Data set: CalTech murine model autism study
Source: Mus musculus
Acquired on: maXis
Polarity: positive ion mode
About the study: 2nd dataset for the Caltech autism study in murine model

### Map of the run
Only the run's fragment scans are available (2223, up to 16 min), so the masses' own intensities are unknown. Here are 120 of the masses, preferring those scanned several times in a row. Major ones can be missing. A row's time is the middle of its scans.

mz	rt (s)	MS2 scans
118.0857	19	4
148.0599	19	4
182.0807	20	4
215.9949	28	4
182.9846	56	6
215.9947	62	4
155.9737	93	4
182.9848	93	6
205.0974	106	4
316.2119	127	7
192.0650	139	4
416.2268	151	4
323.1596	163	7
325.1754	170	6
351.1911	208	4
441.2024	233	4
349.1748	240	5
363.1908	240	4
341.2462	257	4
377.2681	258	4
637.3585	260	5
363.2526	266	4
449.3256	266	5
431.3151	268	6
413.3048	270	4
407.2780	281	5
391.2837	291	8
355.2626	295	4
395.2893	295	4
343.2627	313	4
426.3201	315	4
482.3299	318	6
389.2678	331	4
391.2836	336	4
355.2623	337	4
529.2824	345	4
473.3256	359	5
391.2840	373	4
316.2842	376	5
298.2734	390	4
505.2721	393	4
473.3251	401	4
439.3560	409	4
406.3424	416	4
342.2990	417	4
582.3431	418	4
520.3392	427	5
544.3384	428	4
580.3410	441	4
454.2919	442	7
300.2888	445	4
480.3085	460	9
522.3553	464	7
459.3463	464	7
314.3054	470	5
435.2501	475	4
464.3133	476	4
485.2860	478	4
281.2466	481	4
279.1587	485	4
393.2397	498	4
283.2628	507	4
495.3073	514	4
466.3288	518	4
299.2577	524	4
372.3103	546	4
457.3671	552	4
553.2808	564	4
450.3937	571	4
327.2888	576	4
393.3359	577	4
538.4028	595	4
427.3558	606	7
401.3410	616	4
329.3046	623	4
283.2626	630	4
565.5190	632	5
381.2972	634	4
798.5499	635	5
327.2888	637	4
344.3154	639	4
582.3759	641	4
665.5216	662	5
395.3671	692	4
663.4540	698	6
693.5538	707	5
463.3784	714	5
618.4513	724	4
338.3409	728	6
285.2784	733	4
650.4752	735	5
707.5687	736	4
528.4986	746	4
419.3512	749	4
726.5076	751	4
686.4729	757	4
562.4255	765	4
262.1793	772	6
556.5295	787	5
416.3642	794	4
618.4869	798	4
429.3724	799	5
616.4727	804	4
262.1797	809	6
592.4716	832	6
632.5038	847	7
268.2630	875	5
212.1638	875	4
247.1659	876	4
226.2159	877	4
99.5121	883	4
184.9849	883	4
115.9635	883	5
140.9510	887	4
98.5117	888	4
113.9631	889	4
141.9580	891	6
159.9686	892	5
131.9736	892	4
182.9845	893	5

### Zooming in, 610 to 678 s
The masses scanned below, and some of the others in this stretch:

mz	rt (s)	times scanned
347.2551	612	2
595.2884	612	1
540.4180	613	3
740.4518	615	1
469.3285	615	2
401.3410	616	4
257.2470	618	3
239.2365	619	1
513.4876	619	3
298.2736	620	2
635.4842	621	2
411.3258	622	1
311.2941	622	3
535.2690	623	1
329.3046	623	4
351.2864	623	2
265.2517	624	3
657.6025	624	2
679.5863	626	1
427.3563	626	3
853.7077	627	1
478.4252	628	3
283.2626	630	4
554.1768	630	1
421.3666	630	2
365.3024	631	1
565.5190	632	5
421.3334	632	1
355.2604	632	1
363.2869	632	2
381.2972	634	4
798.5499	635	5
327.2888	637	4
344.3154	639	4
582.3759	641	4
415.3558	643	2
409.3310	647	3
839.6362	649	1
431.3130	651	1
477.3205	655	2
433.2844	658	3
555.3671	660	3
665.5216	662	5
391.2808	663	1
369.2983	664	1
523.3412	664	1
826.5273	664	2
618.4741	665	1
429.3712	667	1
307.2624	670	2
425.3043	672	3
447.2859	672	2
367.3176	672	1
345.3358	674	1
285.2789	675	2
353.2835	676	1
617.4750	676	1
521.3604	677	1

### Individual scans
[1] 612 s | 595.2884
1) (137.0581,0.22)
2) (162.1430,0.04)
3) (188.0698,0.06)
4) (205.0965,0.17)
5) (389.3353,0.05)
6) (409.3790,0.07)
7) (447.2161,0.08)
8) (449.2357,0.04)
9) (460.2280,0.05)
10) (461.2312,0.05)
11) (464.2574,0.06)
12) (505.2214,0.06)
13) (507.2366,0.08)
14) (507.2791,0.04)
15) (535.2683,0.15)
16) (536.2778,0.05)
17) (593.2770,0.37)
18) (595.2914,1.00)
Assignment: Losses from the precursor: C2H4O2 to 535.2683.

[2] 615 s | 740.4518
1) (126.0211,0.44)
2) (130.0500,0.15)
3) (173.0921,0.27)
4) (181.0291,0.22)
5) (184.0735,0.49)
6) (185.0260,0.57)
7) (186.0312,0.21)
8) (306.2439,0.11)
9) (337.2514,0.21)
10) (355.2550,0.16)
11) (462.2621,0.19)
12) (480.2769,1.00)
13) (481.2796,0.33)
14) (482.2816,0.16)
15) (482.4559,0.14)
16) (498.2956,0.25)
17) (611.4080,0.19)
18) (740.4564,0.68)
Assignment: Losses from the precursor: C5H7NO3 to 611.4080. Low-mass fragments fit 130.0500 C5H8NO3+.

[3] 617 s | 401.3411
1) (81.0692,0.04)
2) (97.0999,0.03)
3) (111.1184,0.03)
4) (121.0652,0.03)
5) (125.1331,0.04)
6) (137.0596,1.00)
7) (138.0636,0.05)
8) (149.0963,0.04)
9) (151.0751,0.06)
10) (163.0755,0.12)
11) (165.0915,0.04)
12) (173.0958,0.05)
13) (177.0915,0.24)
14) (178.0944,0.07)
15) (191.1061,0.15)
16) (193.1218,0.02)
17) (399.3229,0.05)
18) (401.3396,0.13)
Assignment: Composition C27H45O2+; not identified further. Likely class: Prenol lipids.
Peaks: 137.0596 = C8H9O2+ | 149.0963 = C10H13O+ | 151.0751 = C9H11O2+ | 163.0755 = C10H11O2+ | 173.0958 = C12H13O+ | 191.1061 = C12H15O2+ | 401.3396 = precursor

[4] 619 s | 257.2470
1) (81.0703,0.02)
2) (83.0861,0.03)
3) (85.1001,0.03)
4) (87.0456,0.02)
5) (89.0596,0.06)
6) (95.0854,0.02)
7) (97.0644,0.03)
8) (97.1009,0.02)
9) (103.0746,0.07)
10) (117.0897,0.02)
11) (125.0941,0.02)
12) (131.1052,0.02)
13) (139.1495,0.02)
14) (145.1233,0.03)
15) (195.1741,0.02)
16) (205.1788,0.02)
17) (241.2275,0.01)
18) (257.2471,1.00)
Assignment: Composition C16H33O2+; not identified further. Possibly formed in the source.
Peaks: 81.0703 = C6H9+ | 83.0861 = C6H11+ | 85.1001 = C6H13+ | 95.0854 = C7H11+ | 97.0644 = C6H9O+ | 97.1009 = C7H13+ | 103.0746 = C5H11O2+ | 117.0897 = C6H13O2+ | 131.1052 = C7H15O2+ | 195.1741 = C13H23O+ | 257.2471 = precursor

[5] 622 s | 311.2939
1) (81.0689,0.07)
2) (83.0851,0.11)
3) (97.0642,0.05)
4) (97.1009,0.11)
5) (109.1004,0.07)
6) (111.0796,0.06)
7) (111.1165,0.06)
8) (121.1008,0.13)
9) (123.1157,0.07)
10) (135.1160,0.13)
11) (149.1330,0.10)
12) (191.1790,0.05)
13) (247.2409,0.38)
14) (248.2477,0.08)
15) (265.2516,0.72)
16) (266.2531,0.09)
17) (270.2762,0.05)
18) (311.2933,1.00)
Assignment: Composition C20H39O2+; not identified further. Likely class: Fatty Acyls.
Peaks: 81.0689 = C6H9+ | 83.0851 = C6H11+ | 97.0642 = C6H9O+ | 97.1009 = C7H13+ | 109.1004 = C8H13+ | 111.0796 = C7H11O+ | 111.1165 = C8H15+ | 121.1008 = C9H13+ | 123.1157 = C9H15+ | 135.1160 = C10H15+ | 247.2409 = C18H31+ | 265.2516 = C18H33O+ (loss of C2H6O) | 311.2933 = precursor

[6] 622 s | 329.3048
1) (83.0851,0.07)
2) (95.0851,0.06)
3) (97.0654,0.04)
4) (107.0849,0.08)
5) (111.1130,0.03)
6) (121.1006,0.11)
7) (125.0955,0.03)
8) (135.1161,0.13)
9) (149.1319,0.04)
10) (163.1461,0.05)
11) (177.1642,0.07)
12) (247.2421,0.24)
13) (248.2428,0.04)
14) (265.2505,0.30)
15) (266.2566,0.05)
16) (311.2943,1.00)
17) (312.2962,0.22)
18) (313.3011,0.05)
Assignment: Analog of Methyl 12-hydroxyoctadecanoate (CCCCCCC(O)CCCCCCCCCCC(=O)OC); mass difference +14.0157, +CH2. So [M+H]+ of C20H40O3. Probably one more CH2 (methylated form or homolog); the site is not known. Treat the relationship as a lead only.
Peaks: 83.0851 = C6H11+ | 95.0851 = C7H11+ | 97.0654 = C6H9O+ | 107.0849 = C8H11+ | 121.1006 = C9H13+ | 125.0955 = C8H13O+ | 135.1161 = C10H15+ | 149.1319 = C11H17+ | 247.2421 = C18H31+ | 265.2505 = C18H33O+ | 311.2943 = C20H39O2+ (loss of H2O)

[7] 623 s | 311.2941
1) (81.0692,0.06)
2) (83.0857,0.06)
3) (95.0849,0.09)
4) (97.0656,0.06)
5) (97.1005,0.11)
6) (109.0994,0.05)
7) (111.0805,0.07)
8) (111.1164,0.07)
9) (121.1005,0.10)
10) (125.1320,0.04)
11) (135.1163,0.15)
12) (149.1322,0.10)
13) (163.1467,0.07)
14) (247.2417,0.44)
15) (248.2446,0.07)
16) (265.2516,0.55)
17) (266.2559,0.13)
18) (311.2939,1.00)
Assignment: Appears at about the same time as scan 6, and together they fit one molecule, C20H40O3, as [M+H]+ there and [M+H-H2O]+ here. That would make the ion C20H39O2+.
Peaks: 81.0692 = C6H9+ | 83.0857 = C6H11+ | 95.0849 = C7H11+ | 97.1005 = C7H13+ | 111.0805 = C7H11O+ | 111.1164 = C8H15+ | 121.1005 = C9H13+ | 125.1320 = C9H17+ | 135.1163 = C10H15+ | 149.1322 = C11H17+ | 163.1467 = C12H19+ | 247.2417 = C18H31+ | 265.2516 = C18H33O+ (loss of C2H6O) | 311.2939 = precursor

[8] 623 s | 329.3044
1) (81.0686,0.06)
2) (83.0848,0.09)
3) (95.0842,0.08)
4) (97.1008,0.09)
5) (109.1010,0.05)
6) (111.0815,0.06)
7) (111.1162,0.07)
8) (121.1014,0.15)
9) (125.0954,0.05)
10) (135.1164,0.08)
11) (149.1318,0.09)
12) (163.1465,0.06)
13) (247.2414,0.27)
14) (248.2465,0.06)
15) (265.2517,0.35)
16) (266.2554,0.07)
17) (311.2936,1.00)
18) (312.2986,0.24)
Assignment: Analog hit: Methyl 12-hydroxyoctadecanoate | CCCCCCC(O)CCCCCCCCCCC(=O)OC | [M+H]+ | delta +14.0157 | +CH2. Formula C20H40O3, [M+H]+. Most simply one more CH2 (methylated form or homolog), position undetermined. Treat the relationship as a lead only.
Peaks: 81.0686 = C6H9+ | 83.0848 = C6H11+ | 95.0842 = C7H11+ | 97.1008 = C7H13+ | 109.1010 = C8H13+ | 111.1162 = C8H15+ | 121.1014 = C9H13+ | 125.0954 = C8H13O+ | 135.1164 = C10H15+ | 149.1318 = C11H17+ | 247.2414 = C18H31+ | 265.2517 = C18H33O+ | 311.2936 = C20H39O2+ (loss of H2O)

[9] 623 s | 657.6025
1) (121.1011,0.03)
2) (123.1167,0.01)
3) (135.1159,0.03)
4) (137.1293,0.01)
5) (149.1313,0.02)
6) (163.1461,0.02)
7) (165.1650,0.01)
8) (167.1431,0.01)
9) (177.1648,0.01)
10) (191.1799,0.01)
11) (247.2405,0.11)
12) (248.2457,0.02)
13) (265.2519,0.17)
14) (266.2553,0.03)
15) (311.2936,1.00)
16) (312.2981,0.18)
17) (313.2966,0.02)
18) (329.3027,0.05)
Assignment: Elutes with scan 6, and the two masses fit one molecule, C20H40O3, as [M+H]+ there and [2M+H]+ here. So this ion is probably C40H81O6+.
Peaks: 247.2405 = C18H31+ | 265.2519 = C18H33O+ | 311.2936 = C20H39O2+ | 329.3027 = C20H41O3+

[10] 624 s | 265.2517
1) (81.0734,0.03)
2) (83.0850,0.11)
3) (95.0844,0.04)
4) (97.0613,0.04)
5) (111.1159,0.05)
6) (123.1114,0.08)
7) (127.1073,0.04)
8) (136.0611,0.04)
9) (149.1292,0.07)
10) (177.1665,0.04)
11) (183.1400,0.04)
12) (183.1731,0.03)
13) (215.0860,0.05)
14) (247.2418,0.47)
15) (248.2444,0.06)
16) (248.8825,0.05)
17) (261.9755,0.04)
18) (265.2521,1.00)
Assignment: Composition C18H33O+; not identified further.
Peaks: 83.0850 = C6H11+ | 95.0844 = C7H11+ | 111.1159 = C8H15+ | 183.1731 = C12H23O+ (loss of C6H10) | 247.2418 = C18H31+ (loss of H2O) | 265.2521 = precursor

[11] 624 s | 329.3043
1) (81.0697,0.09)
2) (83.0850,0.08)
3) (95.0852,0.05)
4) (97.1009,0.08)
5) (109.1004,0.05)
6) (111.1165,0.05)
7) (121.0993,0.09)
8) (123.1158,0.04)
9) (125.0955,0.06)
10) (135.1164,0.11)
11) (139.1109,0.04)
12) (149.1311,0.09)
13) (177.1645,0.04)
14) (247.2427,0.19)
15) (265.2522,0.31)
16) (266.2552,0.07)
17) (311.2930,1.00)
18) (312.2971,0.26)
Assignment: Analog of Methyl 12-hydroxyoctadecanoate (CCCCCCC(O)CCCCCCCCCCC(=O)OC); mass difference +14.0157, +CH2. That gives C20H40O3 ([M+H]+). Most simply one more CH2 (methylated form or homolog), position undetermined. The formula is firmer than the structure.
Peaks: 81.0697 = C6H9+ | 83.0850 = C6H11+ | 95.0852 = C7H11+ | 97.1009 = C7H13+ | 109.1004 = C8H13+ | 111.1165 = C8H15+ | 123.1158 = C9H15+ | 125.0955 = C8H13O+ | 135.1164 = C10H15+ | 139.1109 = C9H15O+ | 149.1311 = C11H17+ | 265.2522 = C18H33O+ | 311.2930 = C20H39O2+ (loss of H2O)

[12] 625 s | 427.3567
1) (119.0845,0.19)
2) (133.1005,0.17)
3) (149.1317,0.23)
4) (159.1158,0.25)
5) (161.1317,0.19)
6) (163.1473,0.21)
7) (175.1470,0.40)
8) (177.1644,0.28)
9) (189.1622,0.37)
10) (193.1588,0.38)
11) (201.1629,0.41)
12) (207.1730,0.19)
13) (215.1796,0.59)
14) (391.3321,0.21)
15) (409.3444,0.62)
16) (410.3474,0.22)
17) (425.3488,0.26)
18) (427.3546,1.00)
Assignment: Composition C29H47O2+; not identified further.
Peaks: 119.0845 = C9H11+ | 133.1005 = C10H13+ | 149.1317 = C11H17+ | 159.1158 = C12H15+ | 161.1317 = C12H17+ | 163.1473 = C12H19+ | 175.1470 = C13H19+ | 189.1622 = C14H21+ | 193.1588 = C13H21O+ | 201.1629 = C15H21+ | 207.1730 = C14H23O+ | 215.1796 = C16H23+ | 409.3444 = C29H45O+ (loss of H2O)

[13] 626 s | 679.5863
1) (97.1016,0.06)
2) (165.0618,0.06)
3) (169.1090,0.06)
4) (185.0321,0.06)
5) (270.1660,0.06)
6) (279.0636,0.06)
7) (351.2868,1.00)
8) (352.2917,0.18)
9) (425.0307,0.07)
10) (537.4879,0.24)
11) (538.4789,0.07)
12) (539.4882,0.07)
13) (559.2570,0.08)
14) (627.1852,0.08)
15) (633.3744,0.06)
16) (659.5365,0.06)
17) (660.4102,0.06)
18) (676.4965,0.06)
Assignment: Elutes with scan 6, and together they fit one molecule, C20H40O3, as [M+H]+ there and [2M+Na]+ here. The ion is then C40H80NaO6+.
Peaks: 97.1016 = C7H13+ | 537.4879 = C34H65O4+

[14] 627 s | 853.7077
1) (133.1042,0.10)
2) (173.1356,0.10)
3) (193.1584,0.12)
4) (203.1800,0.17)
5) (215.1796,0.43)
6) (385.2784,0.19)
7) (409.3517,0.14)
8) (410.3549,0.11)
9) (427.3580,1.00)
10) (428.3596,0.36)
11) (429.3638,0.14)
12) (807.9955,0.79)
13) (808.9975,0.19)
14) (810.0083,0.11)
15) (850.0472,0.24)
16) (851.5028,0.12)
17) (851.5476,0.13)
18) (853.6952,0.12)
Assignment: Possibly a dimer of the ion at 427.3580.

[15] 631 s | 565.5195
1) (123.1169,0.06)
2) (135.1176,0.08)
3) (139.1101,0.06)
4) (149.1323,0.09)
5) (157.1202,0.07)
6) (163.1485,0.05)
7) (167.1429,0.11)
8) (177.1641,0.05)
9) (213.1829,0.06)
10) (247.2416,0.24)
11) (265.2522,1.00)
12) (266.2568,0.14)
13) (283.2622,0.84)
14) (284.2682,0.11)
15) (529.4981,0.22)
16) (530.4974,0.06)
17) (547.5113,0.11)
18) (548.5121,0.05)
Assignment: Composition C36H69O4+; not identified further.
Peaks: 123.1169 = C9H15+ | 149.1323 = C11H17+ | 163.1485 = C12H19+ | 167.1429 = C11H19O+ | 177.1641 = C13H21+ | 247.2416 = C18H31+ | 265.2522 = C18H33O+ | 283.2622 = C18H35O2+ | 529.4981 = C36H65O2+ (loss of 2 H2O)

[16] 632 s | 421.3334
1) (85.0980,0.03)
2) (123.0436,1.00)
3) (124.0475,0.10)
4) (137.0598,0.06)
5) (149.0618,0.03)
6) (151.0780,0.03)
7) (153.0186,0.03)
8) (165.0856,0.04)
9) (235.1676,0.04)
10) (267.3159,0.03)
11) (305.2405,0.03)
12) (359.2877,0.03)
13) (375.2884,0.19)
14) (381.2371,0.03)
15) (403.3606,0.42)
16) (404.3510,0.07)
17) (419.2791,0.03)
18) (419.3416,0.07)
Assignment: Low-mass fragments fit 137.0598 C8H9O2+, 123.0436 C7H7O2+.

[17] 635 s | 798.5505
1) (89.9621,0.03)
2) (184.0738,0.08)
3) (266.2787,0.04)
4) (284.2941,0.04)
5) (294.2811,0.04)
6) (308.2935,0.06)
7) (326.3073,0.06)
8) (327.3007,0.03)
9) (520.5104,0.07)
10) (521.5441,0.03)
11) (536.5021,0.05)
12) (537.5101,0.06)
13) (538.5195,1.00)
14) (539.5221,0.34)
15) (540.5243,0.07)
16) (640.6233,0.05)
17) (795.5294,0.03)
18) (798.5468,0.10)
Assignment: Ion C40H81NO12P+, likely [M+H]+ of C40H80NO12P; structure open. Likely class: Sphingolipids.
Peaks: 308.2935 = C20H38NO+ | 536.5021 = C34H66NO3+ | 538.5195 = C34H68NO3+ | 798.5468 = precursor

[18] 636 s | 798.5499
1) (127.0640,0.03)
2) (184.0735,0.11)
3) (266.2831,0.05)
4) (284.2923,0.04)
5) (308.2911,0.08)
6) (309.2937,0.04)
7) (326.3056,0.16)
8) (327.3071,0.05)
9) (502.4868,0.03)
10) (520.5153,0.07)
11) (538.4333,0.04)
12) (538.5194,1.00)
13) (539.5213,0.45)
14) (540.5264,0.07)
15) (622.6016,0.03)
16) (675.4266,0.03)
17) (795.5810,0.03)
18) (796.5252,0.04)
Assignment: Ion C40H81NO12P+, likely [M+H]+ of C40H80NO12P; structure open. Likely class: Sphingolipids.
Peaks: 184.0735 = C5H15NO4P+ | 266.2831 = C18H36N+ | 326.3056 = C20H40NO2+ | 538.5194 = C34H68NO3+

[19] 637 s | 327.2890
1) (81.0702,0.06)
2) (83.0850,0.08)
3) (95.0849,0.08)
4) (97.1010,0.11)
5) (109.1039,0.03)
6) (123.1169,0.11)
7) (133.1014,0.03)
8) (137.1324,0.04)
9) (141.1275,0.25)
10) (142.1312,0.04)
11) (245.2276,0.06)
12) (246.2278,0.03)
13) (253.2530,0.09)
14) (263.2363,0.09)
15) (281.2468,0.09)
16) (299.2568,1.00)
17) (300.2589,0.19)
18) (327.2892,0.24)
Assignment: Ion C20H39O3+, likely [M+H]+ of C20H38O3; structure open.
Peaks: 81.0702 = C6H9+ | 83.0850 = C6H11+ | 95.0849 = C7H11+ | 97.1010 = C7H13+ | 123.1169 = C9H15+ | 141.1275 = C9H17O+ | 263.2363 = C18H31O+ | 281.2468 = C18H33O2+ (loss of C2H6O) | 299.2568 = C18H35O3+ (loss of C2H4) | 327.2892 = precursor
Possible structures for C20H38O3 [M+H]+ (probability): ethyl 10-oxooctadecanoate, CCCCCCCCC(=O)CCCCCCCCC(=O)OCC: 0.25 | not listed: 0.75

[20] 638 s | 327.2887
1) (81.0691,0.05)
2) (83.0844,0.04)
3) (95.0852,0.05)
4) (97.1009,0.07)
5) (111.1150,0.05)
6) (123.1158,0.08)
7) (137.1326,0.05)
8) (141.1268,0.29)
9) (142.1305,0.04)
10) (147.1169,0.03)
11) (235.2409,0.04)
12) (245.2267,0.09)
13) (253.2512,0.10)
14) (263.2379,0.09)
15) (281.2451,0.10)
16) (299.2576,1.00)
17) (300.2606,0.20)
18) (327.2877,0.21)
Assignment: Ion C20H39O3+, likely [M+H]+ of C20H38O3; structure open. Likely class: Fatty Acyls.
Peaks: 81.0691 = C6H9+ | 83.0844 = C6H11+ | 95.0852 = C7H11+ | 97.1009 = C7H13+ | 123.1158 = C9H15+ | 137.1326 = C10H17+ | 141.1268 = C9H17O+ | 245.2267 = C18H29+ | 253.2512 = C17H33O+ (loss of C3H6O2) | 281.2451 = C18H33O2+ (loss of C2H6O) | 299.2576 = C18H35O3+ (loss of C2H4) | 327.2877 = precursor
Possible structures for C20H38O3 [M+H]+ (probability): ethyl 10-oxooctadecanoate, CCCCCCCCC(=O)CCCCCCCCC(=O)OCC: 0.25 | not listed: 0.75

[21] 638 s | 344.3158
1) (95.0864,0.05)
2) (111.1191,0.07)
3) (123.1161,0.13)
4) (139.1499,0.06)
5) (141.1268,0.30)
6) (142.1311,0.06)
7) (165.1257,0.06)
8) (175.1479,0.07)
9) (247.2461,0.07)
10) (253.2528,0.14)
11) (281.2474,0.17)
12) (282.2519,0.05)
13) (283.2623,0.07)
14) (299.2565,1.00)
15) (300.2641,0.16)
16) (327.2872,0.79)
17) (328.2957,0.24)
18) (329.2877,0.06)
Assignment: Comes out with scan 19, and the two masses fit one molecule, C20H38O3, as [M+H]+ there and [M+NH4]+ here. That would make the ion C20H42NO3+.
Peaks: 123.1161 = C9H15+ | 141.1268 = C9H17O+ | 175.1479 = C13H19+ | 253.2528 = C17H33O+ (loss of C3H9NO2) | 281.2474 = C18H33O2+ | 283.2623 = C18H35O2+ (loss of C2H7NO) | 299.2565 = C18H35O3+ (loss of C2H7N) | 327.2872 = C20H39O3+ (loss of NH3)

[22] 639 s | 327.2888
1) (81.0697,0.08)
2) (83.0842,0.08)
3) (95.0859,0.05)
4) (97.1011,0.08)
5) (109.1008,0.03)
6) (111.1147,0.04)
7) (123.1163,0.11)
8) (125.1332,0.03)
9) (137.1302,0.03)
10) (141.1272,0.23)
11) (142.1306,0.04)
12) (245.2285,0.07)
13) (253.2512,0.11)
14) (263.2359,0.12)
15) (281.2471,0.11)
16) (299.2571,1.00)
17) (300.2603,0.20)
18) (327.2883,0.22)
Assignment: Ion C20H39O3+, likely [M+H]+ of C20H38O3; structure open. Likely class: Fatty Acyls.
Peaks: 81.0697 = C6H9+ | 83.0842 = C6H11+ | 95.0859 = C7H11+ | 97.1011 = C7H13+ | 123.1163 = C9H15+ | 141.1272 = C9H17O+ | 253.2512 = C17H33O+ (loss of C3H6O2) | 263.2359 = C18H31O+ | 281.2471 = C18H33O2+ (loss of C2H6O) | 299.2571 = C18H35O3+ (loss of C2H4) | 327.2883 = precursor
Possible structures for C20H38O3 [M+H]+ (probability): ethyl 10-oxooctadecanoate, CCCCCCCCC(=O)CCCCCCCCC(=O)OCC: 0.25 | not listed: 0.75

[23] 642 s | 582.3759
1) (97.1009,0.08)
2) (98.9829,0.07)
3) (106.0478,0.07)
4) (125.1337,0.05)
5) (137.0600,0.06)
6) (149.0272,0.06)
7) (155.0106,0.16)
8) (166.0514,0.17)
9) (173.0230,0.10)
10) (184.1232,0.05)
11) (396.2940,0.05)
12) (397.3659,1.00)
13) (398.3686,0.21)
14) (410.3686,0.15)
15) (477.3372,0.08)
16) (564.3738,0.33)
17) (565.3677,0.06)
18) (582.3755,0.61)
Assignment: Composition C28H57NO9P+; not identified further. Likely class: Glycerophospholipids.
Peaks: 97.1009 = C7H13+ | 98.9829 = H4O4P+ | 137.0600 = C8H9O2+ | 155.0106 = C3H8O5P+ | 397.3659 = C25H49O3+ | 582.3755 = precursor

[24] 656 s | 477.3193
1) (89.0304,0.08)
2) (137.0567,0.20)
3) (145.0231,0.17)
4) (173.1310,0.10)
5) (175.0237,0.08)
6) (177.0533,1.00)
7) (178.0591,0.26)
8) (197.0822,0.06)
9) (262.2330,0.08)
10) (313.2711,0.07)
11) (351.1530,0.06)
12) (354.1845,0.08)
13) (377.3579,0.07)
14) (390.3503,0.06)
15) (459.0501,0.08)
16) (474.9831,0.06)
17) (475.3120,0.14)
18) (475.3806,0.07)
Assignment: Composition C28H45O6+; not identified further. Likely class: Cinnamic acids and derivatives.
Peaks: 173.1310 = C13H17+ | 175.0237 = C6H7O6+ | 177.0533 = C10H9O3+ | 313.2711 = C19H37O3+

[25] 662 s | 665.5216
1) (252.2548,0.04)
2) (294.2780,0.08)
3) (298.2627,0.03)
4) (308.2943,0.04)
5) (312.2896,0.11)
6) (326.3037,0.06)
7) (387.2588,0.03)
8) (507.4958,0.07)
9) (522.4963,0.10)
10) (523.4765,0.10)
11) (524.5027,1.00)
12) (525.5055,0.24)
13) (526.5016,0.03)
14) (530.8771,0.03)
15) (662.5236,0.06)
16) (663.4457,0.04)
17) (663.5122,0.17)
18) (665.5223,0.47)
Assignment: Ion C35H74N2O7P+, likely [M+H]+ of C35H73N2O7P; structure open. Likely class: Organic phosphoric acids and derivatives.
Peaks: 294.2780 = C19H36NO+ | 312.2896 = C19H38NO2+ | 326.3037 = C20H40NO2+ | 524.5027 = C33H66NO3+ | 665.5223 = precursor

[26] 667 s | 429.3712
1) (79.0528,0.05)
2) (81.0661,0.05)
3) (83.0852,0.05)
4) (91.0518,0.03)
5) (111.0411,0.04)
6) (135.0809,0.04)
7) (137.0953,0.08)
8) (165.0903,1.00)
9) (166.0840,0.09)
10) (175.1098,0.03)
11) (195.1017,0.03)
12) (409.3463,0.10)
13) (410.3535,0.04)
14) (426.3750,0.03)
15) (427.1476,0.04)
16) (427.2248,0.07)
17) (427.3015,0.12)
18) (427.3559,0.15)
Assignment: Composition C29H49O2+; not identified further.
Peaks: 83.0852 = C6H11+ | 135.0809 = C9H11O+ | 137.0953 = C9H13O+ | 165.0903 = C10H13O2+

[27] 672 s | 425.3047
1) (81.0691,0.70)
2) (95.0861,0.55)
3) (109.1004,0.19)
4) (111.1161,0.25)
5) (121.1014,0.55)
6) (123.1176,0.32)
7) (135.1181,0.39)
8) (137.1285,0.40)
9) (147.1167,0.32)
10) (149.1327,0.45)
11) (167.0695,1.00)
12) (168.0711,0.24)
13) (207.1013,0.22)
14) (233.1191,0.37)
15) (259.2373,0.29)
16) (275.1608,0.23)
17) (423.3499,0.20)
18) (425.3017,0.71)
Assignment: Composition C28H41O3+; not identified further.
Peaks: 81.0691 = C6H9+ | 95.0861 = C7H11+ | 109.1004 = C8H13+ | 111.1161 = C8H15+ | 121.1014 = C9H13+ | 147.1167 = C11H15+ | 149.1327 = C11H17+ | 167.0695 = C9H11O3+ | 207.1013 = C12H15O3+ | 425.3017 = precursor

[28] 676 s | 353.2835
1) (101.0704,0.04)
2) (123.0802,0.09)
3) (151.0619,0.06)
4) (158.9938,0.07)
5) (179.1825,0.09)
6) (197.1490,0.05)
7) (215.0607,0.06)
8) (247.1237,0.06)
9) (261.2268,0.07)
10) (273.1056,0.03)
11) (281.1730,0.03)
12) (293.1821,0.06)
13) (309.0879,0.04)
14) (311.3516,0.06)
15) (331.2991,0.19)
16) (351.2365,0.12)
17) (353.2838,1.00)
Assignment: Low-mass fragments fit 123.0802 C8H11O+, 101.0704 C4H9N2O+.

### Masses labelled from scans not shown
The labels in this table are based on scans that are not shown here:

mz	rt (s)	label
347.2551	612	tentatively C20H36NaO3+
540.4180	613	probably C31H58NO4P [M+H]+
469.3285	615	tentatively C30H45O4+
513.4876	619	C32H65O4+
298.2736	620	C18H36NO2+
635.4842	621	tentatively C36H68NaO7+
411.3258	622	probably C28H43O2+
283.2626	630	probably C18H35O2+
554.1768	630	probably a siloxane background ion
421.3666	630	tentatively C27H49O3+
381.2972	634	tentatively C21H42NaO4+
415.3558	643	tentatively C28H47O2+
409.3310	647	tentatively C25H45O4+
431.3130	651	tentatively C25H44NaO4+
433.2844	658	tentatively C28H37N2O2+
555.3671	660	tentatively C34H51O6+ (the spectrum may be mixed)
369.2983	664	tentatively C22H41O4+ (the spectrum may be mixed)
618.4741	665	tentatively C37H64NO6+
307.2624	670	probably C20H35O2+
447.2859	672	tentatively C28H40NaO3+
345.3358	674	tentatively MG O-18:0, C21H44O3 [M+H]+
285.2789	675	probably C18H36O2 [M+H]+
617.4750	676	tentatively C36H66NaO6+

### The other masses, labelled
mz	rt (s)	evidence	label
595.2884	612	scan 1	not assigned
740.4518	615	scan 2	not assigned
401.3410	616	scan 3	C27H45O2+
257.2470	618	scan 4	C16H33O2+
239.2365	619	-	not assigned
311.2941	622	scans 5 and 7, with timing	probably [M+H-H2O]+ of the molecule that gives 329.3046 (C20H40O3)
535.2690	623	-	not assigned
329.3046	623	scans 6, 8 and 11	probably C20H40O3 [M+H]+
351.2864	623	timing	probably [M+Na]+ of the molecule that gives 329.3046 (C20H40O3)
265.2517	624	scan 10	C18H33O+
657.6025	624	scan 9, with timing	probably [2M+H]+ of the molecule that gives 329.3046 (C20H40O3)
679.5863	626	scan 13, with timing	probably [2M+Na]+ of the molecule that gives 329.3046 (C20H40O3)
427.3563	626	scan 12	C29H47O2+
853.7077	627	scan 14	not assigned
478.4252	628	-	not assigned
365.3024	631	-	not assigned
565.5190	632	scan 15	C36H69O4+
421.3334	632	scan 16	not assigned
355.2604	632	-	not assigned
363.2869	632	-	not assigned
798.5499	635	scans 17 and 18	probably C40H80NO12P [M+H]+
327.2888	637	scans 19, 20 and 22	probably C20H38O3 [M+H]+
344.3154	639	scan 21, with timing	probably [M+NH4]+ of the molecule that gives 327.2888 (C20H38O3)
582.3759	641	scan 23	C28H57NO9P+
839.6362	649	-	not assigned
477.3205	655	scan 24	C28H45O6+
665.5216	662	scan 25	probably C35H73N2O7P [M+H]+
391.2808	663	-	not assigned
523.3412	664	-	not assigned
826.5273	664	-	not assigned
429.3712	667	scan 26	C29H49O2+
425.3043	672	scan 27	C28H41O3+
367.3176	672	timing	probably [M+Na]+ of the molecule that gives 345.3358 (tentatively MG O-18:0)
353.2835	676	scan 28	not assigned
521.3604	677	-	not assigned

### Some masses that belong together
- At 623 s, 5 masses probably come from one molecule, C20H40O3: 329.3046 [M+H]+, 351.2864 [M+Na]+, 311.2941 [M+H-H2O]+, 657.6025 [2M+H]+ and 679.5863 [2M+Na]+.
- At 637 s, 2 masses probably come from one molecule, C20H38O3: 327.2888 [M+H]+ and 344.3154 [M+NH4]+.
- At 674 s, 2 masses probably come from one molecule, tentatively MG O-18:0 (C21H44O3): 345.3358 [M+H]+ and 367.3176 [M+Na]+.